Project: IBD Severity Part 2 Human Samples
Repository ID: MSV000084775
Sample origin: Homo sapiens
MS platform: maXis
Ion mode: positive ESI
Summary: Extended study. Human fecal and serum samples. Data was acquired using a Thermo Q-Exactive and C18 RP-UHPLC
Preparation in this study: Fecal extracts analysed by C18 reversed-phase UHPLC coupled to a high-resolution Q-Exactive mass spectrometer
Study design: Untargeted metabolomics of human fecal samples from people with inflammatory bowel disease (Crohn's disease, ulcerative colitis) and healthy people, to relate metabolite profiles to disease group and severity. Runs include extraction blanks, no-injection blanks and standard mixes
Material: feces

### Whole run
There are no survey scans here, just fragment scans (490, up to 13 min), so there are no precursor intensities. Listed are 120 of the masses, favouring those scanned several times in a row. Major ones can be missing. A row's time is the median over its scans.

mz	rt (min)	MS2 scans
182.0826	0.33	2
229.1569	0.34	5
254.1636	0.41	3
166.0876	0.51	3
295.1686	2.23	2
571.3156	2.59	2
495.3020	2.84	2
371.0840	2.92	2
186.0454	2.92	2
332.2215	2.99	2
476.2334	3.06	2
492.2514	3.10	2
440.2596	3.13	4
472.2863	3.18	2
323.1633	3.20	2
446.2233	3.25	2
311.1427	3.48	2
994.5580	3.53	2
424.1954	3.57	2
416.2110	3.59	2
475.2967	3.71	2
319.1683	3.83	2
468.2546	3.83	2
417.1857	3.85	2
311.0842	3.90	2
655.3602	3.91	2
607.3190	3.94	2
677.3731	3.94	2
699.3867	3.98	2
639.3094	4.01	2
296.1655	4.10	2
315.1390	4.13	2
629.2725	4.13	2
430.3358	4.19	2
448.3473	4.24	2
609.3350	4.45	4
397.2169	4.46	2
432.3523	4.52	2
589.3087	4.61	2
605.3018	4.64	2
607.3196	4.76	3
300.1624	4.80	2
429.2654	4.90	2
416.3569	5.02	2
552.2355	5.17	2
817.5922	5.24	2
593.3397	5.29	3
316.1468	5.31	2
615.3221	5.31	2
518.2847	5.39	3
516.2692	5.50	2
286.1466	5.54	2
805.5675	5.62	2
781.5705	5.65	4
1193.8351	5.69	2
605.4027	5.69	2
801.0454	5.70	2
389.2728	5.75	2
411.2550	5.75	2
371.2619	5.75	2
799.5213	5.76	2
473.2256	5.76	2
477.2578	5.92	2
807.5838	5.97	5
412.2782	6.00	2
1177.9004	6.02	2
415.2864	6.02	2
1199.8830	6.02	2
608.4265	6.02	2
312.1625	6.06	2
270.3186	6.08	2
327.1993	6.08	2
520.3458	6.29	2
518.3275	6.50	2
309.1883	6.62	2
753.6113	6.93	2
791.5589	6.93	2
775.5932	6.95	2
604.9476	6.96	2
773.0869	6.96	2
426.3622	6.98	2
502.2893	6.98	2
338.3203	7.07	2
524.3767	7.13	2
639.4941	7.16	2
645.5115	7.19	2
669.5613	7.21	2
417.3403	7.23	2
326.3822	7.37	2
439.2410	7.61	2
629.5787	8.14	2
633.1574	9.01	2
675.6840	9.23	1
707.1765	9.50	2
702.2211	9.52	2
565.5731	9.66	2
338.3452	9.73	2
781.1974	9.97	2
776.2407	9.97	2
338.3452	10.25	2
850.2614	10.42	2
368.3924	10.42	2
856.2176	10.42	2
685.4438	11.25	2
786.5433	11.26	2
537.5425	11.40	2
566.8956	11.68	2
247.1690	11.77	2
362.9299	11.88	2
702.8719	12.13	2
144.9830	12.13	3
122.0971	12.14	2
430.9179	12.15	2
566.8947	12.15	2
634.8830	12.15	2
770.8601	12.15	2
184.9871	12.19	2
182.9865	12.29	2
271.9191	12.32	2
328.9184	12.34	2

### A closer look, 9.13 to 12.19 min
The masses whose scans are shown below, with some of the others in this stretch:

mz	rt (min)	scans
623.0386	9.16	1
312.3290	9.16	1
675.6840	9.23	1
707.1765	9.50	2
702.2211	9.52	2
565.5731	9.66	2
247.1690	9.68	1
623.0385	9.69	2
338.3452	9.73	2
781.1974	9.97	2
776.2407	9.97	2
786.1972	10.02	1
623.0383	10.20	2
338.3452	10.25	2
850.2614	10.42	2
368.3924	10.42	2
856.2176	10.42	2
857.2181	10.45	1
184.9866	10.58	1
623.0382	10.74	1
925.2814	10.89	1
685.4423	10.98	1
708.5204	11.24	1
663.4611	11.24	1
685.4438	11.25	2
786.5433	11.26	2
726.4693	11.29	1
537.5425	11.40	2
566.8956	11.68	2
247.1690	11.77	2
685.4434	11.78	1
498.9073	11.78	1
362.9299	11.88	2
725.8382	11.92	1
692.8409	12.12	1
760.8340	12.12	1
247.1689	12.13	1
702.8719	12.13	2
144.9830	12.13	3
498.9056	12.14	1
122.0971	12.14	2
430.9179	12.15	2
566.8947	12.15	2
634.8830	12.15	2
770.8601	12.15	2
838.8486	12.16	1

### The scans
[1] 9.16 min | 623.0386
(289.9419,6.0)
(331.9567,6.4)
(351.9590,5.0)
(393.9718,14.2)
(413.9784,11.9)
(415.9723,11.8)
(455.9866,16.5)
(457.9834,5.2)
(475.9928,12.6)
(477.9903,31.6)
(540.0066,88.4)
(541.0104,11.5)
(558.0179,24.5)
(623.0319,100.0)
Likely inorganic or metal-containing ion. This scan alone may not settle the call. Estimated probability 0.78.

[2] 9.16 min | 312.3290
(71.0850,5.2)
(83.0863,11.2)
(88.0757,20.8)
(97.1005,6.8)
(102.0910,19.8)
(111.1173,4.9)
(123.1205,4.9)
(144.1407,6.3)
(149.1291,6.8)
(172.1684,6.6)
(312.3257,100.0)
Ion C20H42NO+, likely [M+H]+ of C20H41NO; structure open. Estimated probability 0.72.
Annotated peaks:
  m/z 71.0850 C5H11+
  m/z 83.0863 C6H11+
  m/z 88.0757 C4H10NO+
  m/z 97.1005 C7H13+
  m/z 102.0910 C5H12NO+
  m/z 111.1173 C8H15+
  m/z 172.1684 C10H22NO+
  m/z 312.3257 C20H42NO+ (precursor)
Candidates for C20H41NO [M+H]+, with the chance of each:
  Icosanamide, CCCCCCCCCCCCCCCCCCCC(N)=O (38%)
  not listed (62%)

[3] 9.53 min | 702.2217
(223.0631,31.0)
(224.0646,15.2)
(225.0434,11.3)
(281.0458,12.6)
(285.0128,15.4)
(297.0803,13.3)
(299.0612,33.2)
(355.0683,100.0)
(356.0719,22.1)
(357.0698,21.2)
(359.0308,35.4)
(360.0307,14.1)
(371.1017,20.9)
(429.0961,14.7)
Likely siloxane background ion. Estimated probability 0.95.

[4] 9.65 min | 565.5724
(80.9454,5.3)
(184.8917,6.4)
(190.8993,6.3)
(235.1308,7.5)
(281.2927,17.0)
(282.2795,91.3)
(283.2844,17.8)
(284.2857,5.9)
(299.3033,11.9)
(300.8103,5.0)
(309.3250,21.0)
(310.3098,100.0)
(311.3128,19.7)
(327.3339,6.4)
[M+H]+ of C36H72N2O2; probably N-[2-(hexadecanoylamino)ethyl]octadecanamide, CCCCCCCCCCCCCCCCCC(=O)NCCNC(=O)CCCCCCCCCCCCCCC or a near isomer. Estimated probability 0.72. Likely class: Fatty Acyls.
Annotated peaks:
  m/z 281.2927 C18H37N2+
  m/z 282.2795 C18H36NO+
  m/z 299.3033 C18H39N2O+
  m/z 309.3250 C20H41N2+
  m/z 310.3098 C20H40NO+
  m/z 327.3339 C20H43N2O+

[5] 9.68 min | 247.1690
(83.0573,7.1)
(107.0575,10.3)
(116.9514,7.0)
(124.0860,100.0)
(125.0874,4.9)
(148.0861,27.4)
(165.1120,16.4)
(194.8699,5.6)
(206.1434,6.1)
Tentative composition C12H19N6+. Estimated probability 0.74.
Annotated peaks:
  m/z 124.0860 C6H10N3+
  m/z 148.0861 C8H10N3+
  m/z 165.1120 C8H13N4+

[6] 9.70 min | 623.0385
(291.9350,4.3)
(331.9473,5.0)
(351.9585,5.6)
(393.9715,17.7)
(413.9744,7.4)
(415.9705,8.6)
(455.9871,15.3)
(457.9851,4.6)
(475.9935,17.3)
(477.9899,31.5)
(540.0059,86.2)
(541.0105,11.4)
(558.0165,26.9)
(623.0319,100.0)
Likely inorganic or metal-containing ion. This scan alone may not settle the call. Estimated probability 0.78.

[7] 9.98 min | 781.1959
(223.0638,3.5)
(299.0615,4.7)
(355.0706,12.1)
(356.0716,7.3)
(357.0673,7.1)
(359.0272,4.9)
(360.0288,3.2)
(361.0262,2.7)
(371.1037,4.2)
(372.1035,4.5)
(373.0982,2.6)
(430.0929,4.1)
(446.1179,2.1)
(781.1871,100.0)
Likely siloxane background ion. This scan alone may not settle the call. Estimated probability 0.93.

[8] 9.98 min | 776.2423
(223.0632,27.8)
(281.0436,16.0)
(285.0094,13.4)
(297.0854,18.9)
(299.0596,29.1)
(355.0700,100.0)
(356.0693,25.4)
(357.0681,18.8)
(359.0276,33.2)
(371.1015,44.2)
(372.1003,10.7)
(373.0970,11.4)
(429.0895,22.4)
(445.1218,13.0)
Likely siloxane background ion. Estimated probability 0.95.

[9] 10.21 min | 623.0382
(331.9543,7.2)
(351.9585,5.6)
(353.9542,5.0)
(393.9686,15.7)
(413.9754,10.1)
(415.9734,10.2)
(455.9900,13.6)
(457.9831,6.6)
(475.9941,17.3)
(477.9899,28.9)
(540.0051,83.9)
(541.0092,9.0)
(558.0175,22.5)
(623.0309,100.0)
Likely inorganic or metal-containing ion. This scan alone may not settle the call. Estimated probability 0.78.

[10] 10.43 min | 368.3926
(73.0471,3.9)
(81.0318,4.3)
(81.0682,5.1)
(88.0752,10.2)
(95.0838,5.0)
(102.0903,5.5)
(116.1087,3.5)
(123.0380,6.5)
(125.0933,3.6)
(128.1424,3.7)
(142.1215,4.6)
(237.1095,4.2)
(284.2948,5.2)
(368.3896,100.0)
Ion C24H50NO+, likely [M+H]+ of C24H49NO; structure open. This scan alone may not settle the call. Estimated probability 0.71.
Annotated peaks:
  m/z 81.0682 C6H9+
  m/z 88.0752 C4H10NO+
  m/z 95.0838 C7H11+
  m/z 102.0903 C5H12NO+
  m/z 128.1424 C8H18N+
  m/z 142.1215 C8H16NO+
  m/z 284.2948 C18H38NO+
  m/z 368.3896 C24H50NO+ (precursor)
Candidates for C24H49NO [M+H]+, with the chance of each:
  tetracosanamide, CCCCCCCCCCCCCCCCCCCCCCCC(N)=O (35%)
  4-icosylmorpholine, CCCCCCCCCCCCCCCCCCCCN1CCOCC1 (4%)
  not listed (61%)

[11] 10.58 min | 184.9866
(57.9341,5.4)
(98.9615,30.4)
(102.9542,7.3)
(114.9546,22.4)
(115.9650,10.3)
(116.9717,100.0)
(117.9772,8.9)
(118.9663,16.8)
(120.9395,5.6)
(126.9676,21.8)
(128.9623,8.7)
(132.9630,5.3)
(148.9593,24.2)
Likely inorganic or metal-containing ion. Estimated probability 0.80.

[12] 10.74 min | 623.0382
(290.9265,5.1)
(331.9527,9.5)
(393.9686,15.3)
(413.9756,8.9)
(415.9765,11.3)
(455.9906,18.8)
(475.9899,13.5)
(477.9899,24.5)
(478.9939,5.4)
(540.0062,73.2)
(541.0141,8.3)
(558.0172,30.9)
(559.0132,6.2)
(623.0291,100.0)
Likely inorganic or metal-containing ion. This scan alone may not settle the call. Estimated probability 0.76.

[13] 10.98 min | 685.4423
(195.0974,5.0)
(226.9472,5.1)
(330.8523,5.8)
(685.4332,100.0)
Ion formula C42H63NaO4P+; adduct and structure open. This ion alone may not settle the call.

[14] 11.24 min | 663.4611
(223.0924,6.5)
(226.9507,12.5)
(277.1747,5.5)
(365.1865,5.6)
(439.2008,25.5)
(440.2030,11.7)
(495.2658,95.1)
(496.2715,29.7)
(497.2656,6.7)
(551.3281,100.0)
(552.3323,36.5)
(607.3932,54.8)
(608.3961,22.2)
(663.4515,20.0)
Likely Tris(2,4-di-tert-butylphenyl)phosphate, CC(C)(C)c1ccc(OP(=O)(Oc2ccc(C(C)(C)C)cc2C(C)(C)C)Oc2ccc(C(C)(C)C)cc2C(C)(C)C)c(C(C)(C)C)c1 (C42H63O4P, [M+H]+). Estimated probability 0.82. Likely class: Organic phosphoric acids and derivatives.
Annotated peaks:
  m/z 365.1865 C20H30O4P+
  m/z 439.2008 C26H32O4P+
  m/z 495.2658 C30H40O4P+
  m/z 551.3281 C34H48O4P+
  m/z 607.3932 C38H56O4P+
  m/z 663.4515 C42H64O4P+ (precursor)
Candidates for C42H63O4P [M+H]+, with the chance of each:
  Tris(2,4-di-tert-butylphenyl)phosphate, CC(C)(C)c1ccc(OP(=O)(Oc2ccc(C(C)(C)C)cc2C(C)(C)C)Oc2ccc(C(C)(C)C)cc2C(C)(C)C)c(C(C)(C)C)c1 (82%)
  not listed (18%)

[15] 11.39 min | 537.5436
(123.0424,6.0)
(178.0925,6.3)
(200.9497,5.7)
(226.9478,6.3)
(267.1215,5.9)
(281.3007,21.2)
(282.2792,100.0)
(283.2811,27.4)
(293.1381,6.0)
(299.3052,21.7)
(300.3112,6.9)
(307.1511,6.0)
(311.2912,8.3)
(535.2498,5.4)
Tentatively N-[2-(hexadecanoylamino)ethyl]hexadecanamide, CCCCCCCCCCCCCCCC(=O)NCCNC(=O)CCCCCCCCCCCCCCC or a related isomer (C34H68N2O2, [M+H]+). This scan alone may not settle the call. Estimated probability 0.64.
Annotated peaks:
  m/z 123.0424 C7H7O2+
  m/z 282.2792 C18H36NO+
  m/z 299.3052 C18H39N2O+
  m/z 311.2912 C20H39O2+

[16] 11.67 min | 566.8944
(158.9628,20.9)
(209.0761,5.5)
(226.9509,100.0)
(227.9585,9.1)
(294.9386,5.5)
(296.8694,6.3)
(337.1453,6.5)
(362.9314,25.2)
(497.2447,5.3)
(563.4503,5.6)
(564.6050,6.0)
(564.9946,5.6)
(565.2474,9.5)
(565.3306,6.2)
Likely inorganic or metal-containing ion. Estimated probability 0.80.

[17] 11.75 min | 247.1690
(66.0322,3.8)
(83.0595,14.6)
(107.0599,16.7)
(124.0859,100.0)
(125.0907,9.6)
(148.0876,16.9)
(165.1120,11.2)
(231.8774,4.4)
Tentative composition C12H19N6+. Estimated probability 0.74.
Annotated peaks:
  m/z 83.0595 C4H7N2+
  m/z 107.0599 C6H7N2+
  m/z 124.0859 C6H10N3+
  m/z 148.0876 C8H10N3+
  m/z 165.1120 C8H13N4+

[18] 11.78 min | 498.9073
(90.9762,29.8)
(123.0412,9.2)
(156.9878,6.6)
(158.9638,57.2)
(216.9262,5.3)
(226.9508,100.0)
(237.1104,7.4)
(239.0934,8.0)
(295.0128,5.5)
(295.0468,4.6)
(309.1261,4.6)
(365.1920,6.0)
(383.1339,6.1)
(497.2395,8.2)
Likely inorganic or metal-containing ion. Estimated probability 0.80.

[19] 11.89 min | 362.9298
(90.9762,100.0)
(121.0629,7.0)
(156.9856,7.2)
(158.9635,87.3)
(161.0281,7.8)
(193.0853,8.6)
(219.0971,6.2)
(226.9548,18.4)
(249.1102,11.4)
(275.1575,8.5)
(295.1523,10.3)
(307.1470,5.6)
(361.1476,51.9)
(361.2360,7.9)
Likely salt cluster ion. Estimated probability 0.80.

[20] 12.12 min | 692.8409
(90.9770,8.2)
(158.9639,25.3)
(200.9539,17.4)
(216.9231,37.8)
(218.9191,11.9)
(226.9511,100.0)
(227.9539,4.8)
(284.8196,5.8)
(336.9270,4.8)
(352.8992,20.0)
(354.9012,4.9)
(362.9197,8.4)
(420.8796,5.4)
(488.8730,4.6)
Likely inorganic or metal-containing ion. Estimated probability 0.80.

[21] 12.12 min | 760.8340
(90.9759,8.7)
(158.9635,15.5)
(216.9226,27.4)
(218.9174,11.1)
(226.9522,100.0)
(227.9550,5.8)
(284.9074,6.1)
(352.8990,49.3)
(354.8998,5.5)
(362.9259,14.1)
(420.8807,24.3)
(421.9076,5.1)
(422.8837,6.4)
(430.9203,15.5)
Likely salt cluster ion: C10H10O20ClNa12+. Estimated probability 0.61.

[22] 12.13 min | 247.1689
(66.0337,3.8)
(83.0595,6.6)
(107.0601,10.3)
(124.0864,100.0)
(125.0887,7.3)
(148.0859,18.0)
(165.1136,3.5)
Tentative composition C12H19N6+. Estimated probability 0.74.
Annotated peaks:
  m/z 83.0595 C4H7N2+
  m/z 107.0601 C6H7N2+
  m/z 124.0864 C6H10N3+
  m/z 148.0859 C8H10N3+

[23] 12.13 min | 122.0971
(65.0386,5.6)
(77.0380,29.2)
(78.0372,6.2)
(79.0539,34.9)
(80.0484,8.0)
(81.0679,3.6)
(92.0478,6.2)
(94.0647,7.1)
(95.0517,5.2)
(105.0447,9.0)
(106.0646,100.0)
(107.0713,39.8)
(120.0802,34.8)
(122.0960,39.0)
Ion C8H12N+, likely [M+H]+ of C8H11N; structure open. Estimated probability 0.88.
Annotated peaks:
  m/z 65.0386 C5H5+
  m/z 77.0380 C6H5+
  m/z 79.0539 C6H7+
  m/z 80.0484 C5H6N+
  m/z 92.0478 C6H6N+
  m/z 94.0647 C6H8N+
  m/z 106.0646 C7H8N+
  m/z 122.0960 C8H12N+ (precursor)
Candidates for C8H11N [M+H]+, with the chance of each:
  2,4,6-Trimethylpyridine, Cc1cc(C)nc(C)c1 (21%)
  3,5-Xylidine, Cc1cc(C)cc(N)c1 (4%)
  2,3-Xylidine, Cc1cccc(N)c1C (3%)
  2,4-Dimethylaniline, Cc1ccc(N)c(C)c1 (3%)
  not listed (69%)

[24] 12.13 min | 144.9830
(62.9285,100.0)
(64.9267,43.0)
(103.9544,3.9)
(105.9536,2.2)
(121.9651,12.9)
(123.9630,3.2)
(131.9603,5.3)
Likely inorganic or metal-containing ion. Estimated probability 0.80.

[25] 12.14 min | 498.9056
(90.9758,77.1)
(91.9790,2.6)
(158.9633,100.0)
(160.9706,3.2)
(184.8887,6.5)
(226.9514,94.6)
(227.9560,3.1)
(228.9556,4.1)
Likely salt cluster ion. Estimated probability 0.96.

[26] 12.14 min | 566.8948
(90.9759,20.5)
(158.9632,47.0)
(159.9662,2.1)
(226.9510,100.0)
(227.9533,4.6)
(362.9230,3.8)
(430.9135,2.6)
Likely inorganic or metal-containing ion. Estimated probability 0.80.

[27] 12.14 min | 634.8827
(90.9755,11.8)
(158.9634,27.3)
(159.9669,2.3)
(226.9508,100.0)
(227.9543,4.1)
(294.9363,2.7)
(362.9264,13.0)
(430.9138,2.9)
Likely inorganic or metal-containing ion. Estimated probability 0.80.

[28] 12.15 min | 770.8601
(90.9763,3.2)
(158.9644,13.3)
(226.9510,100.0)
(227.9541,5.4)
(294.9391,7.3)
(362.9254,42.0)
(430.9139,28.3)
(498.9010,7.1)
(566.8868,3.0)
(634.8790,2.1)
Likely salt cluster ion: C11H7O18F6Na10+. This scan alone may not settle the call. Estimated probability 0.88.

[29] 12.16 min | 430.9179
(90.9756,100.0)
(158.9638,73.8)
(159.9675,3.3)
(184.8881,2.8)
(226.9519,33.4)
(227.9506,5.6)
Likely salt cluster ion: C6H6O12Na7+. Estimated probability 0.84.

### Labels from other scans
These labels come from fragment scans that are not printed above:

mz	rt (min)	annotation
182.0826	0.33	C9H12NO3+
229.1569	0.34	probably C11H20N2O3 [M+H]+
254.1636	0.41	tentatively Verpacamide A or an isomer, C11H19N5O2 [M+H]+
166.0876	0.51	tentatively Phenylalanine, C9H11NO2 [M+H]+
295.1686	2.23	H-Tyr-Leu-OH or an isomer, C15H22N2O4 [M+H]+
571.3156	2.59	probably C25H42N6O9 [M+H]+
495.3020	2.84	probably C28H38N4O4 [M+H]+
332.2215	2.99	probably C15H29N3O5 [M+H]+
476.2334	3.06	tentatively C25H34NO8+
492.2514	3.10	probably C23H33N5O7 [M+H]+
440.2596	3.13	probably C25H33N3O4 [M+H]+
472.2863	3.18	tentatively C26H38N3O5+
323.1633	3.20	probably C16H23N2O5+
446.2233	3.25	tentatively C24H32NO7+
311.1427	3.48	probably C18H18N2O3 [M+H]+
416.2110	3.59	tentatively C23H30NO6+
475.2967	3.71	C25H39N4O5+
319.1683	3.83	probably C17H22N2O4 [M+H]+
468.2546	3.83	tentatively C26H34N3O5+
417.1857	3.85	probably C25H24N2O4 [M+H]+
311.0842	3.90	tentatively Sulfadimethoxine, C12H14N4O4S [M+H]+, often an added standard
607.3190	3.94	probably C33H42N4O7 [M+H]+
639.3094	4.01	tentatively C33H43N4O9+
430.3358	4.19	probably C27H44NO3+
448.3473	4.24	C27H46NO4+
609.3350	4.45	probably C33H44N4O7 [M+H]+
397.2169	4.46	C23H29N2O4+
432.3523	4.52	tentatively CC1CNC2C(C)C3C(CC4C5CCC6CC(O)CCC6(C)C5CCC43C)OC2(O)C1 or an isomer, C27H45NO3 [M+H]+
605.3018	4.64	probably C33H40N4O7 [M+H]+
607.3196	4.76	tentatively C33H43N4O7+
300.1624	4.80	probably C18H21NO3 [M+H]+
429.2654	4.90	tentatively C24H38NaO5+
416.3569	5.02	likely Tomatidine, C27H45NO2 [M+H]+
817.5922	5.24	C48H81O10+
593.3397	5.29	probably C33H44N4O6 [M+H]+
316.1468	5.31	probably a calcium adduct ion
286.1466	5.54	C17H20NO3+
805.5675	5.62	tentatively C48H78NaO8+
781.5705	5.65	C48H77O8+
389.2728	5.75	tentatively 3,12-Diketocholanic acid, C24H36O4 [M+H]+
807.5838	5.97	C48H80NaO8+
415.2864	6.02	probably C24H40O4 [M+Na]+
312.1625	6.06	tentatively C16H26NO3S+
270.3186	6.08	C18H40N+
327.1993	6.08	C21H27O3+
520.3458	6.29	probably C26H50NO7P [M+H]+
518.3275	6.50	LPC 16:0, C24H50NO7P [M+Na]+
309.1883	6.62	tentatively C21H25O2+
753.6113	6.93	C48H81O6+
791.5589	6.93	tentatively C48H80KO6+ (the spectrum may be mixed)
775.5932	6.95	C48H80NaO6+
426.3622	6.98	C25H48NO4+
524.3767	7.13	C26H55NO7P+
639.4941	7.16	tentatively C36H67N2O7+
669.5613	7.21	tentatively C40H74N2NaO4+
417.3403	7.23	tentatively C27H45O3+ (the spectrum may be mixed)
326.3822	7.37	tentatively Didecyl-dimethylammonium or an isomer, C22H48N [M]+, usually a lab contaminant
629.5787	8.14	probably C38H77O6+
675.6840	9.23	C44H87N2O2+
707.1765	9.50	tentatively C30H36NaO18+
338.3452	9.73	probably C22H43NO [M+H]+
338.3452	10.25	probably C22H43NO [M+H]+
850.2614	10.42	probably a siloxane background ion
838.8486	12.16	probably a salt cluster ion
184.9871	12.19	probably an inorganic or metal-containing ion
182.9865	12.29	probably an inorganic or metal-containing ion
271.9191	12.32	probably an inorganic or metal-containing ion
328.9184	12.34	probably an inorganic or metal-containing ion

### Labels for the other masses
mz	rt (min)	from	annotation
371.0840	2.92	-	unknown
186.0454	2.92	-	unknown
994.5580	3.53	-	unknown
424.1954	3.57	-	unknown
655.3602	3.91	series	probably an ethoxylated polymer, one of a series 44.026 Da apart in neutral mass
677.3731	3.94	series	probably an ethoxylated polymer, one of a series 44.026 Da apart in neutral mass
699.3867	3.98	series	probably an ethoxylated polymer, one of a series 44.026 Da apart in neutral mass
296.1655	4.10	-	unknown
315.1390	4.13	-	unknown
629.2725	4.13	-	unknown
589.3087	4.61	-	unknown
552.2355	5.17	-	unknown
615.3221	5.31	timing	probably [M+Na]+ of the molecule that gives 593.3397 (C33H44N4O6)
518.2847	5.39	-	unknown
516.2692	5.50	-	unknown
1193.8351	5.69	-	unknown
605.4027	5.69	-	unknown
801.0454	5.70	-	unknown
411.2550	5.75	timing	probably [M+Na]+ of the molecule that gives 389.2728 (tentatively 3,12-Diketocholanic acid)
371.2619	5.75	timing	probably [M+H-H2O]+ of the molecule that gives 389.2728 (tentatively 3,12-Diketocholanic acid)
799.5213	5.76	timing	probably [2M+Na]+ of the molecule that gives 389.2728 (tentatively 3,12-Diketocholanic acid)
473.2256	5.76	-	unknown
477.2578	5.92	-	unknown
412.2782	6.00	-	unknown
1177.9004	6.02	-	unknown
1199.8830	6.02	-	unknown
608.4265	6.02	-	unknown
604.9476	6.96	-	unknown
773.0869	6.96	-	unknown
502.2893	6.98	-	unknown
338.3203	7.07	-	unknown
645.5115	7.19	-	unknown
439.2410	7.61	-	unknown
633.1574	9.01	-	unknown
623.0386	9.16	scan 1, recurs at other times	probably an inorganic or metal-containing ion (perhaps background, or a peak's tail)
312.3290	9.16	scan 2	probably C20H41NO [M+H]+
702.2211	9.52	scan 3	probably a siloxane background ion
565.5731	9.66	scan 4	likely N-[2-(hexadecanoylamino)ethyl]octadecanamide or an isomer, C36H72N2O2 [M+H]+, usually a lab contaminant
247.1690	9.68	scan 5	tentatively C12H19N6+
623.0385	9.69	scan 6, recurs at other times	probably an inorganic or metal-containing ion (perhaps background, or a peak's tail)
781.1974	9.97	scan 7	probably a siloxane background ion
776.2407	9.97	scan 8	probably a siloxane background ion
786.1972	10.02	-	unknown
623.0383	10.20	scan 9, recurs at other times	probably an inorganic or metal-containing ion (perhaps background, or a peak's tail)
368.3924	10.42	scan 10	probably C24H49NO [M+H]+
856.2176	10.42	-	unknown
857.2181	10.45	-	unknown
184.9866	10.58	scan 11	probably an inorganic or metal-containing ion
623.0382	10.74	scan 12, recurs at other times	probably an inorganic or metal-containing ion (perhaps background, or a peak's tail)
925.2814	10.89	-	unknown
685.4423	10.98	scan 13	probably C42H63NaO4P+
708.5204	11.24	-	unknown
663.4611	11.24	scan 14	likely Tris(2,4-di-tert-butylphenyl)phosphate, C42H63O4P [M+H]+, usually a lab contaminant
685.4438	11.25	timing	probably [M+Na]+ of the molecule that gives 663.4611 (likely Tris(2,4-di-tert-butylphenyl)phosphate), usually a lab contaminant
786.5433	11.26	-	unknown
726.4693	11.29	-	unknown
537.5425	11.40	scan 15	tentatively N-[2-(hexadecanoylamino)ethyl]hexadecanamide or an isomer, C34H68N2O2 [M+H]+, usually a lab contaminant
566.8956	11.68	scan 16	probably an inorganic or metal-containing ion
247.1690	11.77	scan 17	tentatively C12H19N6+
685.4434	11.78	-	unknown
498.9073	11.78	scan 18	probably an inorganic or metal-containing ion
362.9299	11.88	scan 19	probably a salt cluster ion
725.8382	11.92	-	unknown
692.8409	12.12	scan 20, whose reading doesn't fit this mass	unknown
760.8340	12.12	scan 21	probably a salt cluster ion
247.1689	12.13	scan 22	tentatively C12H19N6+
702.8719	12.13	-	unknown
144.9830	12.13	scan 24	probably an inorganic or metal-containing ion
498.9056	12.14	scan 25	probably a salt cluster ion
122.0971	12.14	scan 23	probably C8H11N [M+H]+
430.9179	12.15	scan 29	probably a salt cluster ion
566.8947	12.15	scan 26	probably an inorganic or metal-containing ion
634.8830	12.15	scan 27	probably an inorganic or metal-containing ion
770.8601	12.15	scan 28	probably a salt cluster ion

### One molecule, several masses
- At 5.29 min, 2 masses probably come from one molecule, C33H44N4O6: 593.3397 [M+H]+ and 615.3221 [M+Na]+.
- At 5.75 min, 4 masses probably come from one molecule, tentatively 3,12-Diketocholanic acid (C24H36O4): 389.2728 [M+H]+, 411.2550 [M+Na]+, 371.2619 [M+H-H2O]+ and 799.5213 [2M+Na]+.
- At 11.24 min, 2 masses probably come from one molecule, likely Tris(2,4-di-tert-butylphenyl)phosphate (C42H63O4P), usually a lab contaminant: 663.4611 [M+H]+ and 685.4438 [M+Na]+.